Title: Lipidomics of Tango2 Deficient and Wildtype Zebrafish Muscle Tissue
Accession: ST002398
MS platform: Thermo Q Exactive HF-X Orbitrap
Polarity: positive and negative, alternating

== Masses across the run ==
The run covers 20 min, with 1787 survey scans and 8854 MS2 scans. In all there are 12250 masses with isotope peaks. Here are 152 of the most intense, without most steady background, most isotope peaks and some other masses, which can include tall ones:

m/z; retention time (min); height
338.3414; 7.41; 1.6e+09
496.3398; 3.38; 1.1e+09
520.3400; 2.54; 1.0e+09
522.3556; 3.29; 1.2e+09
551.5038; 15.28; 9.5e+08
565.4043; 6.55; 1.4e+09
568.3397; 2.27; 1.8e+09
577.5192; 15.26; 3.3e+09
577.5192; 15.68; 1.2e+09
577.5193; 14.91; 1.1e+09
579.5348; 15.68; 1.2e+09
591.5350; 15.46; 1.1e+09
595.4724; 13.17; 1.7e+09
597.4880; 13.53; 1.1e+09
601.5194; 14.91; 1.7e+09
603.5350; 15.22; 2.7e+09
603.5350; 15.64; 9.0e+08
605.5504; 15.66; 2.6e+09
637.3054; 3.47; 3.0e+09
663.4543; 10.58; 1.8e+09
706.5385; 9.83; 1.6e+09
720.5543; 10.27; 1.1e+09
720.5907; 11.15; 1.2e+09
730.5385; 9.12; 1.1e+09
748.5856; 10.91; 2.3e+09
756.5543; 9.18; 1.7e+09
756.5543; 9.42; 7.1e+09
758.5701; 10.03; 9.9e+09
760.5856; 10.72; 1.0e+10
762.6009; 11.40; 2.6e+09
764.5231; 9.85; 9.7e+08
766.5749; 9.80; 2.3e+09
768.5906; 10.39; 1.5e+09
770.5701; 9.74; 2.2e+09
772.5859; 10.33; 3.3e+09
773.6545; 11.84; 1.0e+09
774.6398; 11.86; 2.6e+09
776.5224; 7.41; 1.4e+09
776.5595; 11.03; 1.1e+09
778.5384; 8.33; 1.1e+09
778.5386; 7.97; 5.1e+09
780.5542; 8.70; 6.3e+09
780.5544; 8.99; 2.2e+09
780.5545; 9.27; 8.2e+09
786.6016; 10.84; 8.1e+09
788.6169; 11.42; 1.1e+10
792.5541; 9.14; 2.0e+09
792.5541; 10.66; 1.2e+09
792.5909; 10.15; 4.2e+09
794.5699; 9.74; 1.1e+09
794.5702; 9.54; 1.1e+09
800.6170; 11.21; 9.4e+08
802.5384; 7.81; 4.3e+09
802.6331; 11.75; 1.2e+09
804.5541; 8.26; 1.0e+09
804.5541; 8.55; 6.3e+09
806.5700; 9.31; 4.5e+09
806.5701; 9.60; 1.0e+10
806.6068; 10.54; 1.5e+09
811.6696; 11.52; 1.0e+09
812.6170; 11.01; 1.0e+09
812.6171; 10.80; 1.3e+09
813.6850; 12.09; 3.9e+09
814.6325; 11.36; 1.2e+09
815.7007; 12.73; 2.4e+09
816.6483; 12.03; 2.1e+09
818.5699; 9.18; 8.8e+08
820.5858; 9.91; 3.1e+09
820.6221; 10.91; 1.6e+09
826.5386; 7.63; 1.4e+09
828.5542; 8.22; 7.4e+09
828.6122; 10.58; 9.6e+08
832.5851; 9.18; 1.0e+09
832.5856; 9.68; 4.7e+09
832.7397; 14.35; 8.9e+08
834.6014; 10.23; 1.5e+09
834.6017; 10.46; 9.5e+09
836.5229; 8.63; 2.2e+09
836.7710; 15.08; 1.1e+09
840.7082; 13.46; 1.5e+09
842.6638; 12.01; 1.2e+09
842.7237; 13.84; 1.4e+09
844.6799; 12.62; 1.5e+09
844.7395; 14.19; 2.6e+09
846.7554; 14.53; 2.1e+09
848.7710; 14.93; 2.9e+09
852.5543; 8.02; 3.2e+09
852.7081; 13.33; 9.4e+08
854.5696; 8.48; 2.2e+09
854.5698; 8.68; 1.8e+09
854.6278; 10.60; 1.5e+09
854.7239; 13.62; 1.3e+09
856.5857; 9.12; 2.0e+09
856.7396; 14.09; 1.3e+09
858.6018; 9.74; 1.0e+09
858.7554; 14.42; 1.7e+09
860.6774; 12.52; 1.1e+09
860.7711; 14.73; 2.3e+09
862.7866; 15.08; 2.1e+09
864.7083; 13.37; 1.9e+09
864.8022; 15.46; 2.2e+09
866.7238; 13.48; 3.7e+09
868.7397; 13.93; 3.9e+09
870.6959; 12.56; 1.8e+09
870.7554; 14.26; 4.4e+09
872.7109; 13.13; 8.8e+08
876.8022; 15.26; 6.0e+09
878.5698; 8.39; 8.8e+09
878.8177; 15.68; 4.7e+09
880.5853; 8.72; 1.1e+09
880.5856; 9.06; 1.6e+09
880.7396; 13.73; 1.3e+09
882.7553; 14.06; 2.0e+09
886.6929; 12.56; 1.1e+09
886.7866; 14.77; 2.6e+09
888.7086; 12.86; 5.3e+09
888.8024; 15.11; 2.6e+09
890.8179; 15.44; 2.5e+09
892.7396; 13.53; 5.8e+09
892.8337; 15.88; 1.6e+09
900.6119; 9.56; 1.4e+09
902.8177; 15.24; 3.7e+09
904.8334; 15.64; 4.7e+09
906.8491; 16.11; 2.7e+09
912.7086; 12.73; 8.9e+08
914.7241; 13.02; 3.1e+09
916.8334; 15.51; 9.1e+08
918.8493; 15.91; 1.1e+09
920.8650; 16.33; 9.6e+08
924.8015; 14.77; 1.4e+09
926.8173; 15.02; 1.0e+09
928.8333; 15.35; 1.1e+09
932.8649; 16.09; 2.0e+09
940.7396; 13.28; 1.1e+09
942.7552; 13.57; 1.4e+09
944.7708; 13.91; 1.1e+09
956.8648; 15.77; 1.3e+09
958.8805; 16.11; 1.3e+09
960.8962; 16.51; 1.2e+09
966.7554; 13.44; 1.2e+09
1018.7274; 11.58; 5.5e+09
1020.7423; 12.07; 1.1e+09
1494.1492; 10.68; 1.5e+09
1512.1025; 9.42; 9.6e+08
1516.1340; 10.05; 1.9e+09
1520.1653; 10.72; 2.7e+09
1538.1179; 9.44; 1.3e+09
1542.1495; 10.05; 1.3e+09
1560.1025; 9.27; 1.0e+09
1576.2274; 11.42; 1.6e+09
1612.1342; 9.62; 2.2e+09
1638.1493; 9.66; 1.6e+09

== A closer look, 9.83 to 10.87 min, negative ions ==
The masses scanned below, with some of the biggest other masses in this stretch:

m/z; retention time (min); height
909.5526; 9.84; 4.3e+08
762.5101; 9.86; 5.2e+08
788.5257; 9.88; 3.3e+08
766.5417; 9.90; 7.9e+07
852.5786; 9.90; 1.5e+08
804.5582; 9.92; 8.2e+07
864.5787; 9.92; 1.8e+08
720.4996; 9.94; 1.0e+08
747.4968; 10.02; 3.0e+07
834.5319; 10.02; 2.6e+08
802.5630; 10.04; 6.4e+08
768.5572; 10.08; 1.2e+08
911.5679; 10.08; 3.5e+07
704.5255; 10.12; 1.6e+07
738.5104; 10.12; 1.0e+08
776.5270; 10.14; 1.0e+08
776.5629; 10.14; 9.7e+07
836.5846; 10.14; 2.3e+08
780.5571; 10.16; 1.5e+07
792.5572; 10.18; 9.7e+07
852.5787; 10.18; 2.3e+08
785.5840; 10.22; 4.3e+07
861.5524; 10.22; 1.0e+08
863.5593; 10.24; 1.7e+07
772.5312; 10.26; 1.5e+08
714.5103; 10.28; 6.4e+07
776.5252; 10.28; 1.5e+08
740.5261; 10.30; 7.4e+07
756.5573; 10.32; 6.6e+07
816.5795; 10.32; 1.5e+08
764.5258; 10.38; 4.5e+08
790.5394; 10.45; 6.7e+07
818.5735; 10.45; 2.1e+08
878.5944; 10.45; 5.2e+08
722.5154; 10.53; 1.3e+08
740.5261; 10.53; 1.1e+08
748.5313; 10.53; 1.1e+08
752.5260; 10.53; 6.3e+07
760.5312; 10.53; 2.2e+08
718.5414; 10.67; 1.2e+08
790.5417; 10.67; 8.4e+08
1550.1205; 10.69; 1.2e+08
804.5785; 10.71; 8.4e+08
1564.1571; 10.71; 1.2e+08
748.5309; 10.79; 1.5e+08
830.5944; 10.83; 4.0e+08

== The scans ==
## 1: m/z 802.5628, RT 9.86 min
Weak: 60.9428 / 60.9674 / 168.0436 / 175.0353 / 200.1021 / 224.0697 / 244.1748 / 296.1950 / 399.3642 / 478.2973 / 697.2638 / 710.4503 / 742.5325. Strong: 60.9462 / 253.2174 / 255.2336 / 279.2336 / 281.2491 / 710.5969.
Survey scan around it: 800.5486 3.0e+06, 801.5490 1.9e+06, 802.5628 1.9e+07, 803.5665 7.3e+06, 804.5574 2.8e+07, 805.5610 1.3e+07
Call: Ion C43H81NO10P-, likely [M+HCOO]- of C42H80NO8P; structure open. Estimated probability 0.92.
Assigned peaks:
- m/z 710.5969 C42H80NO7- loss of CHO3P
- m/z 478.2973 C23H45NO7P-
- m/z 399.3642 C28H47O-
- m/z 281.2491 C18H33O2-
- m/z 279.2336 C18H31O2-
- m/z 255.2336 C16H31O2-
- m/z 224.0697 C7H15NO5P-
- m/z 168.0436 C4H11NO4P-

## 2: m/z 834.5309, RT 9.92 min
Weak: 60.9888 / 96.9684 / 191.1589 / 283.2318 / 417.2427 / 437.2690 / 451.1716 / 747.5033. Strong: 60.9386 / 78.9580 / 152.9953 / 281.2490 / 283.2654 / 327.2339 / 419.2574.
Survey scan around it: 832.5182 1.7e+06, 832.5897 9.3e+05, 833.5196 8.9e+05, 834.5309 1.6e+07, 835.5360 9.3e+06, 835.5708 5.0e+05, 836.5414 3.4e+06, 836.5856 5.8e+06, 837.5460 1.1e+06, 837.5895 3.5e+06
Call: Lipid: PS 18:0_22:6 (C46H78NO10P, [M-H]-).
Assigned peaks:
- m/z 437.2690 C21H42O7P-
- m/z 419.2574 C21H40O6P-
- m/z 417.2427 C21H38O6P-
- m/z 327.2339 C22H31O2-
- m/z 283.2654 C18H35O2-
- m/z 281.2490 C18H33O2-

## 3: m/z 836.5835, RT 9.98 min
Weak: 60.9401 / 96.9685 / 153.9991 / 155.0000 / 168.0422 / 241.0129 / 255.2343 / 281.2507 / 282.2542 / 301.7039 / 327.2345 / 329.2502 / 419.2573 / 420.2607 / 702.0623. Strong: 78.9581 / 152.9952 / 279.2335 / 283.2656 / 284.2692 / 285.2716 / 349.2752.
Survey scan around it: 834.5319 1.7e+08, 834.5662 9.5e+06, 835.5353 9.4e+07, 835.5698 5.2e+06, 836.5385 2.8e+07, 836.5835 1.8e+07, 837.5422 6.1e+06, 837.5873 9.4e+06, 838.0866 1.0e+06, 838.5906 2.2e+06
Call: Tentatively the lipid PC O-38:6 (C46H82NO7P, [M+HCOO]-). A better scan would help confirm this. Estimated probability 0.64. The spectrum may be mixed.
Assigned peaks:
- m/z 419.2573 C21H40O6P-
- m/z 349.2752 C22H37O3-
- m/z 329.2502 C22H33O2-
- m/z 327.2345 C22H31O2-
- m/z 283.2656 C18H35O2-
- m/z 281.2507 C18H33O2-
- m/z 279.2335 C18H31O2-
- m/z 255.2343 C16H31O2-
- m/z 241.0129 C6H10O8P-

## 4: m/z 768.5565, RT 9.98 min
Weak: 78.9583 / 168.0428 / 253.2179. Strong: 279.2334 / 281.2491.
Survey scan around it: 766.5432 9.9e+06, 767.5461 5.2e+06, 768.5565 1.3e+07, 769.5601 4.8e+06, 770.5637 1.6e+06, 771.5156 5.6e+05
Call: Ion C43H79NO8P-, likely [M-H]- of C43H80NO8P; structure open. Estimated probability 0.98.
Possible structures for C43H80NO8P [M-H]- (probability):
- PE-NMe2(18:2(9Z,12Z)/18:1(9Z)), CCCCCC=CCC=CCCCCCCCC(=O)OCC(COP(=O)(O)OCCN(C)C)OC(=O)CCCCCCCC=CCCCCCCCC (0.14)
- PE-NMe2(18:1(9Z)/18:2(9Z,12Z)), CCCCCC=CCC=CCCCCCCCC(=O)OC(COC(=O)CCCCCCCC=CCCCCCCCC)COP(=O)(O)OCCN(C)C (0.03)
- something else (0.83)
Assigned peaks:
- m/z 281.2491 C18H33O2-
- m/z 279.2334 C18H31O2-
- m/z 253.2179 C16H29O2-

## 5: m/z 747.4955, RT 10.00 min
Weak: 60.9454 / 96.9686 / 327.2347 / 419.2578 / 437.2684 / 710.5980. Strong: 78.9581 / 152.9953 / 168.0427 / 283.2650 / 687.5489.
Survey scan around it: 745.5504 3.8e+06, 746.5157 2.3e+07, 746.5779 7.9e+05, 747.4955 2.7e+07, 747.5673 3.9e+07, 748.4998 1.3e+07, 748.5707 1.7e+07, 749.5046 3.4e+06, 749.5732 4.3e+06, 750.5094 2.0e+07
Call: Tentative composition C43H72O8P-. A better scan would help confirm this. The spectrum may be mixed.

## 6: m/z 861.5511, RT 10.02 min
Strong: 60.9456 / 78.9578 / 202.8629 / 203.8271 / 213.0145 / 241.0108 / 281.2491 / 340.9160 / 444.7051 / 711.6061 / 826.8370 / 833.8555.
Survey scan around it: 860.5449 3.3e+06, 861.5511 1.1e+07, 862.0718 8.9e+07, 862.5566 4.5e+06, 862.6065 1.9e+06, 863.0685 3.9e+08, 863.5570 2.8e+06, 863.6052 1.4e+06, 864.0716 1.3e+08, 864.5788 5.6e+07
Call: Tentative composition C45H82O13P-. Some main peaks are unassigned, so the spectrum may be mixed. The spectrum may be mixed.

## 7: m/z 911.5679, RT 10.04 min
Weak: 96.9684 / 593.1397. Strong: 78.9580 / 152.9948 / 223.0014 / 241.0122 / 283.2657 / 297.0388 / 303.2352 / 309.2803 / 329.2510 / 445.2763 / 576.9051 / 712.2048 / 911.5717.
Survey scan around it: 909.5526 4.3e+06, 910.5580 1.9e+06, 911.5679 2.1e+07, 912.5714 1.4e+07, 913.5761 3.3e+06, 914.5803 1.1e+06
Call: phosphatidylinositol; PI 40:5; C49H85O13P; [M-H]-.
Assigned peaks:
- m/z 911.5717 C49H84O13P- precursor
- m/z 445.2763 C30H37O3-
- m/z 329.2510 C22H33O2-
- m/z 309.2803 C20H37O2-
- m/z 303.2352 C20H31O2-
- m/z 297.0388 C9H14O9P-
- m/z 283.2657 C18H35O2-
- m/z 241.0122 C6H10O8P-
- m/z 223.0014 C6H8O7P-

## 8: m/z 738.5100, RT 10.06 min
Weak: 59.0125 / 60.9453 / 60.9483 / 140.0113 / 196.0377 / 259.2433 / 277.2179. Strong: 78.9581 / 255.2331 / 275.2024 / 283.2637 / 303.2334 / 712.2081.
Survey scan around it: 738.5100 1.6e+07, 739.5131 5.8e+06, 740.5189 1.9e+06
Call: Lipid: PE 36:4 (C41H74NO8P, [M-H]-).
Assigned peaks:
- m/z 303.2334 C20H31O2-
- m/z 277.2179 C18H29O2-
- m/z 275.2024 C18H27O2-
- m/z 259.2433 C19H31-
- m/z 255.2331 C16H31O2-

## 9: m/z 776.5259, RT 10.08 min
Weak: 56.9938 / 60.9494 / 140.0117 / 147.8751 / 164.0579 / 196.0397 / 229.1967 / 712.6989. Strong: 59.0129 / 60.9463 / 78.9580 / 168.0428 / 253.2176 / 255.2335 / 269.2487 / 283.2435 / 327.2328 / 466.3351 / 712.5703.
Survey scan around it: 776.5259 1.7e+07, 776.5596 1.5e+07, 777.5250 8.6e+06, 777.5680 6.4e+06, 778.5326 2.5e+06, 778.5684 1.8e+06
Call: phosphatidylethanolamine; PE 17:0_22:6; C44H76NO8P; [M-H]-.
Assigned peaks:
- m/z 466.3351 C30H44NO3-
- m/z 327.2328 C15H36O5P-
- m/z 283.2435 C21H31-
- m/z 255.2335 C16H31O2-
- m/z 253.2176 C16H29O2-
- m/z 229.1967 C17H25-
- m/z 196.0397 C5H11NO5P-
- m/z 168.0428 C8H8O4-•
- m/z 164.0579 C5H10NO5-
- m/z 140.0117 C2H7NO4P-

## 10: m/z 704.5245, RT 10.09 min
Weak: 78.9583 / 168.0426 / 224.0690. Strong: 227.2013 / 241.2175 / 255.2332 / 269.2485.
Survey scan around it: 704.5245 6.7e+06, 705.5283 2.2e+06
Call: Ion C38H75NO8P-, likely [M-H]- of C38H76NO8P; structure open. Estimated probability 0.99.
Possible structures for C38H76NO8P [M-H]- (probability):
- PE-NMe2(16:0/15:0), CCCCCCCCCCCCCCCC(=O)OCC(COP(=O)(O)OCCN(C)C)OC(=O)CCCCCCCCCCCCCC (0.13)
- something else (0.87)
Assigned peaks:
- m/z 255.2332 C16H31O2-
- m/z 241.2175 C15H29O2-

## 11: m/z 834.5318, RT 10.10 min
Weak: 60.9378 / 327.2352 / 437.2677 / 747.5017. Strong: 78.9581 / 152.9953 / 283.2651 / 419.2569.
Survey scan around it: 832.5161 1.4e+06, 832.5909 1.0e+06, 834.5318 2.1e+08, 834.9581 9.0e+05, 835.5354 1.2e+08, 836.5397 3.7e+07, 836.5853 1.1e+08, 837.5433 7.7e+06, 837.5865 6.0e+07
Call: Ion C46H77NO10P-, likely [M-H]- of C46H78NO10P; structure open. A better scan would help confirm this. Estimated probability 0.93.
Assigned peaks:
- m/z 747.5017 C43H72O8P- loss of C3H5NO2
- m/z 327.2352 C22H31O2-
- m/z 283.2651 C18H35O2-

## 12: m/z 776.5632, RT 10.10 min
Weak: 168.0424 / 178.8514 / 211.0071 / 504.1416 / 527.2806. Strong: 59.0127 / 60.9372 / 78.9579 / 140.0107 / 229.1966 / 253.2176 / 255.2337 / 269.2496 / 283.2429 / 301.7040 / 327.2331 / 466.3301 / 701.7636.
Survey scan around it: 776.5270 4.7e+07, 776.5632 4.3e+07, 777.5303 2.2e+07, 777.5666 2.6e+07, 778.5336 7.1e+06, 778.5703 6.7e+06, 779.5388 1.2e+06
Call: Tentative composition C45H79NO7P-. This ion alone may not settle the call. Estimated probability 0.66. The spectrum may be mixed.
Assigned peaks:
- m/z 327.2331 C15H36O5P-
- m/z 269.2496 C17H33O2-
- m/z 255.2337 C16H31O2-
- m/z 253.2176 C16H29O2-
- m/z 229.1966 C17H25-

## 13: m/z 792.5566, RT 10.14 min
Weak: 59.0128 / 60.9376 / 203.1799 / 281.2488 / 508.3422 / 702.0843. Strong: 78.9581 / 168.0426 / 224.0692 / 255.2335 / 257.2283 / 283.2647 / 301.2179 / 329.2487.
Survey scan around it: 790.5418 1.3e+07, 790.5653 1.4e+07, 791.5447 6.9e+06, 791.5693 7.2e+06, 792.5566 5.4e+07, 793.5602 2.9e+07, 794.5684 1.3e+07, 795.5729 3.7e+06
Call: Ion C45H79NO8P-, likely [M-H]- of C45H80NO8P; structure open. Estimated probability 0.83.
Assigned peaks:
- m/z 508.3422 C25H51NO7P-
- m/z 301.2179 C20H29O2-
- m/z 283.2647 C18H35O2-
- m/z 281.2488 C18H33O2-
- m/z 257.2283 C19H29-
- m/z 255.2335 C16H31O2-
- m/z 224.0692 C11H12O5-•
- m/z 168.0426 C8H8O4-•

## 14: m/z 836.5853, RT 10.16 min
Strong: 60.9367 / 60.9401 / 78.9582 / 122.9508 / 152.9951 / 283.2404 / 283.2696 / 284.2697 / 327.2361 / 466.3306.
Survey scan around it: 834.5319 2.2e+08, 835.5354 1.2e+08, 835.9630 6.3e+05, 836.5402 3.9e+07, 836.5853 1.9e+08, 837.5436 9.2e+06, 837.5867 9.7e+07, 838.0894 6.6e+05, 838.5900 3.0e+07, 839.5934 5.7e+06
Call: Composition C47H83NO9P-; not identified further. A better scan would help confirm this.

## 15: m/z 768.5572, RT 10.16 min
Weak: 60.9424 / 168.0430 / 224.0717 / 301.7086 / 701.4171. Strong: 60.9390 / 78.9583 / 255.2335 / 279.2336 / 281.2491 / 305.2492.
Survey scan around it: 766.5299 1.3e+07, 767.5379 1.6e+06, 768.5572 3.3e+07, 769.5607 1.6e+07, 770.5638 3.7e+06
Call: [M-H]- of PE 38:3, C43H80NO8P. Estimated probability 0.95.
Assigned peaks:
- m/z 305.2492 C20H33O2-
- m/z 281.2491 C18H33O2-
- m/z 279.2336 C18H31O2-
- m/z 255.2335 C16H31O2-
- m/z 168.0430 C4H11NO4P-

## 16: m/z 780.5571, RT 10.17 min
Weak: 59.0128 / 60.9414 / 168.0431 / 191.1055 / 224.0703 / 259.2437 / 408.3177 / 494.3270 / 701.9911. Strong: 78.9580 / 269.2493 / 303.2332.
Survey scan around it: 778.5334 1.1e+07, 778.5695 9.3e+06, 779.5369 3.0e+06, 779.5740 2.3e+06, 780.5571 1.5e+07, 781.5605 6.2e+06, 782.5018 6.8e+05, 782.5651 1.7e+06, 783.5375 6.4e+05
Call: Ion C44H79NO8P-, likely [M-H]- of C44H80NO8P; structure open. Estimated probability 0.79. Likely class: Glycerophospholipids.
Possible structures for C44H80NO8P [M-H]- (probability):
- CCCCCC=CCC=CCC=CCC=CCCCC(=O)OC(COC(=O)CCCCCCCCCCCCCCCC)COP(=O)(O)OCCN(C)C (in silico) (0.12)
- CCCCCC=CCC=CCC=CCC=CCCCC(=O)OCC(COP(=O)(O)OCCN(C)C)OC(=O)CCCCCCCCCCCCCCCC (in silico) (0.04)
- something else (0.84)
Assigned peaks:
- m/z 494.3270 C24H49NO7P-
- m/z 303.2332 C20H31O2-
- m/z 269.2493 C17H33O2-
- m/z 259.2437 C19H31-
- m/z 224.0703 C7H15NO5P-
- m/z 168.0431 C4H11NO4P-

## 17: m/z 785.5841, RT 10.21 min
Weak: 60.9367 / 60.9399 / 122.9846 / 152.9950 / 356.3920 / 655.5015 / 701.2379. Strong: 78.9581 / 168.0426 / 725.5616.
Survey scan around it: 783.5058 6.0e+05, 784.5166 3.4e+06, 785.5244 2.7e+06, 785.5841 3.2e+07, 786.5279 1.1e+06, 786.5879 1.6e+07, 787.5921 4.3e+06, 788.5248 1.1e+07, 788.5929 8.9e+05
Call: The ion is best explained as C43H82N2O8P-.
Assigned peaks:
- m/z 725.5616 C41H78N2O6P- loss of C2H4O2
- m/z 655.5015 C40H68N2O3P-
- m/z 356.3920 C23H50NO-
- m/z 168.0426 C8H8O4-•

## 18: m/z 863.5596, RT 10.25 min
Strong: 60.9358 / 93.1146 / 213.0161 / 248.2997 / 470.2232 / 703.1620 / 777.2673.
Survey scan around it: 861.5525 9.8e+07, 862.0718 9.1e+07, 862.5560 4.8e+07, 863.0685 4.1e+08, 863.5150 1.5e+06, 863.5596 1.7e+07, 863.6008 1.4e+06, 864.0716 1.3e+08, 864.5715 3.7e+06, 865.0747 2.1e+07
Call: Tentative composition C45H82O13P-. What was isolated is the M+2 isotope of that ion. The spectrum may be mixed.

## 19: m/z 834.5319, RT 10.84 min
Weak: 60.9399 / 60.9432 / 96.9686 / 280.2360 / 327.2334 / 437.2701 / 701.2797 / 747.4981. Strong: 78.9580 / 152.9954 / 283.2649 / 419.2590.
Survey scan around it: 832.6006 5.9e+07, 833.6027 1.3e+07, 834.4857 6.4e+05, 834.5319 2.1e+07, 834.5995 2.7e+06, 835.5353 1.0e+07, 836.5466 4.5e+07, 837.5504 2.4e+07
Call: Ion C46H77NO10P-, likely [M-H]- of C46H78NO10P; structure open. Estimated probability 0.93. Likely class: Glycerophospholipids. A better scan would help confirm this.
Assigned peaks:
- m/z 747.4981 C43H72O8P- loss of C3H5NO2
- m/z 419.2590 C21H40O6P-
- m/z 327.2334 C22H31O2-
- m/z 283.2649 C18H35O2-

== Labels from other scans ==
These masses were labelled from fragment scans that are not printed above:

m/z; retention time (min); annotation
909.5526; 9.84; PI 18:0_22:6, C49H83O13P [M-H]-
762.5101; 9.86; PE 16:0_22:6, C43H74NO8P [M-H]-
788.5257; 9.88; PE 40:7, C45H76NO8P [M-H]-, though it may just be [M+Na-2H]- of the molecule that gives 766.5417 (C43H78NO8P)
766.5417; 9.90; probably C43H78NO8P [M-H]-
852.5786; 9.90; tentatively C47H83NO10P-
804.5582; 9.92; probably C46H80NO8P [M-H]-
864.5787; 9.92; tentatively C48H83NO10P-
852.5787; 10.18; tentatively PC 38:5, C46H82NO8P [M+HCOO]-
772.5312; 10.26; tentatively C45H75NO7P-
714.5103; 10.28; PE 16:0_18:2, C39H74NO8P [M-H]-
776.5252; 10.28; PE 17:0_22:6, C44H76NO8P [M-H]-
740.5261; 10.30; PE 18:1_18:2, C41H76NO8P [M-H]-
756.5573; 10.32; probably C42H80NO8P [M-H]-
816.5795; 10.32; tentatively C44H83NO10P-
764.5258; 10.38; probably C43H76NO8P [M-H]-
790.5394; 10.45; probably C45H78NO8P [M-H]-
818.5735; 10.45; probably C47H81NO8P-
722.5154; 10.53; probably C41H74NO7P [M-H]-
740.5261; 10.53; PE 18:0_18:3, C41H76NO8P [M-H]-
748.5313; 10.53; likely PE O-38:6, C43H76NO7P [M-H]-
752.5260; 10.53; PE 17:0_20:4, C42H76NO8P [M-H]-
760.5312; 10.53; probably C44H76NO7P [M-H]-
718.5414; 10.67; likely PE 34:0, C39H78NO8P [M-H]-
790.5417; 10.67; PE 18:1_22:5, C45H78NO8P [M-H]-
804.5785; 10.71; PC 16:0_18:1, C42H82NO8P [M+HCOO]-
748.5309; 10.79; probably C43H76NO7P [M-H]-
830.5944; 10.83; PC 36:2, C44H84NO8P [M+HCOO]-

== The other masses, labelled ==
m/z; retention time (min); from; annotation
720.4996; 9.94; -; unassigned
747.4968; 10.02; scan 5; tentatively C43H72O8P- (the spectrum may be mixed)
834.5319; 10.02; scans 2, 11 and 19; PS 18:0_22:6, C46H78NO10P [M-H]-
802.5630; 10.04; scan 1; probably C42H80NO8P [M+HCOO]-
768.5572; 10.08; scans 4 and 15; PE 38:3, C43H80NO8P [M-H]-
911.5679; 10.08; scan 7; PI 40:5, C49H85O13P [M-H]-
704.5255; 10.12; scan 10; probably C38H76NO8P [M-H]-
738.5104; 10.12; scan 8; PE 36:4, C41H74NO8P [M-H]-
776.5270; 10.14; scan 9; PE 17:0_22:6, C44H76NO8P [M-H]-
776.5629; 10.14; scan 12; tentatively C45H79NO7P- (the spectrum may be mixed)
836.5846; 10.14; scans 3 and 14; tentatively PC O-38:6, C46H82NO7P [M+HCOO]- (the spectrum may be mixed)
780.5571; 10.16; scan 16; probably C44H80NO8P [M-H]-
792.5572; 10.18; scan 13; probably C45H80NO8P [M-H]-
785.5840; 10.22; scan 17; C43H82N2O8P-
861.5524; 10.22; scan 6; tentatively C45H82O13P- (the spectrum may be mixed)
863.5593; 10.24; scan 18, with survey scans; probably an isotope peak of 861.5524
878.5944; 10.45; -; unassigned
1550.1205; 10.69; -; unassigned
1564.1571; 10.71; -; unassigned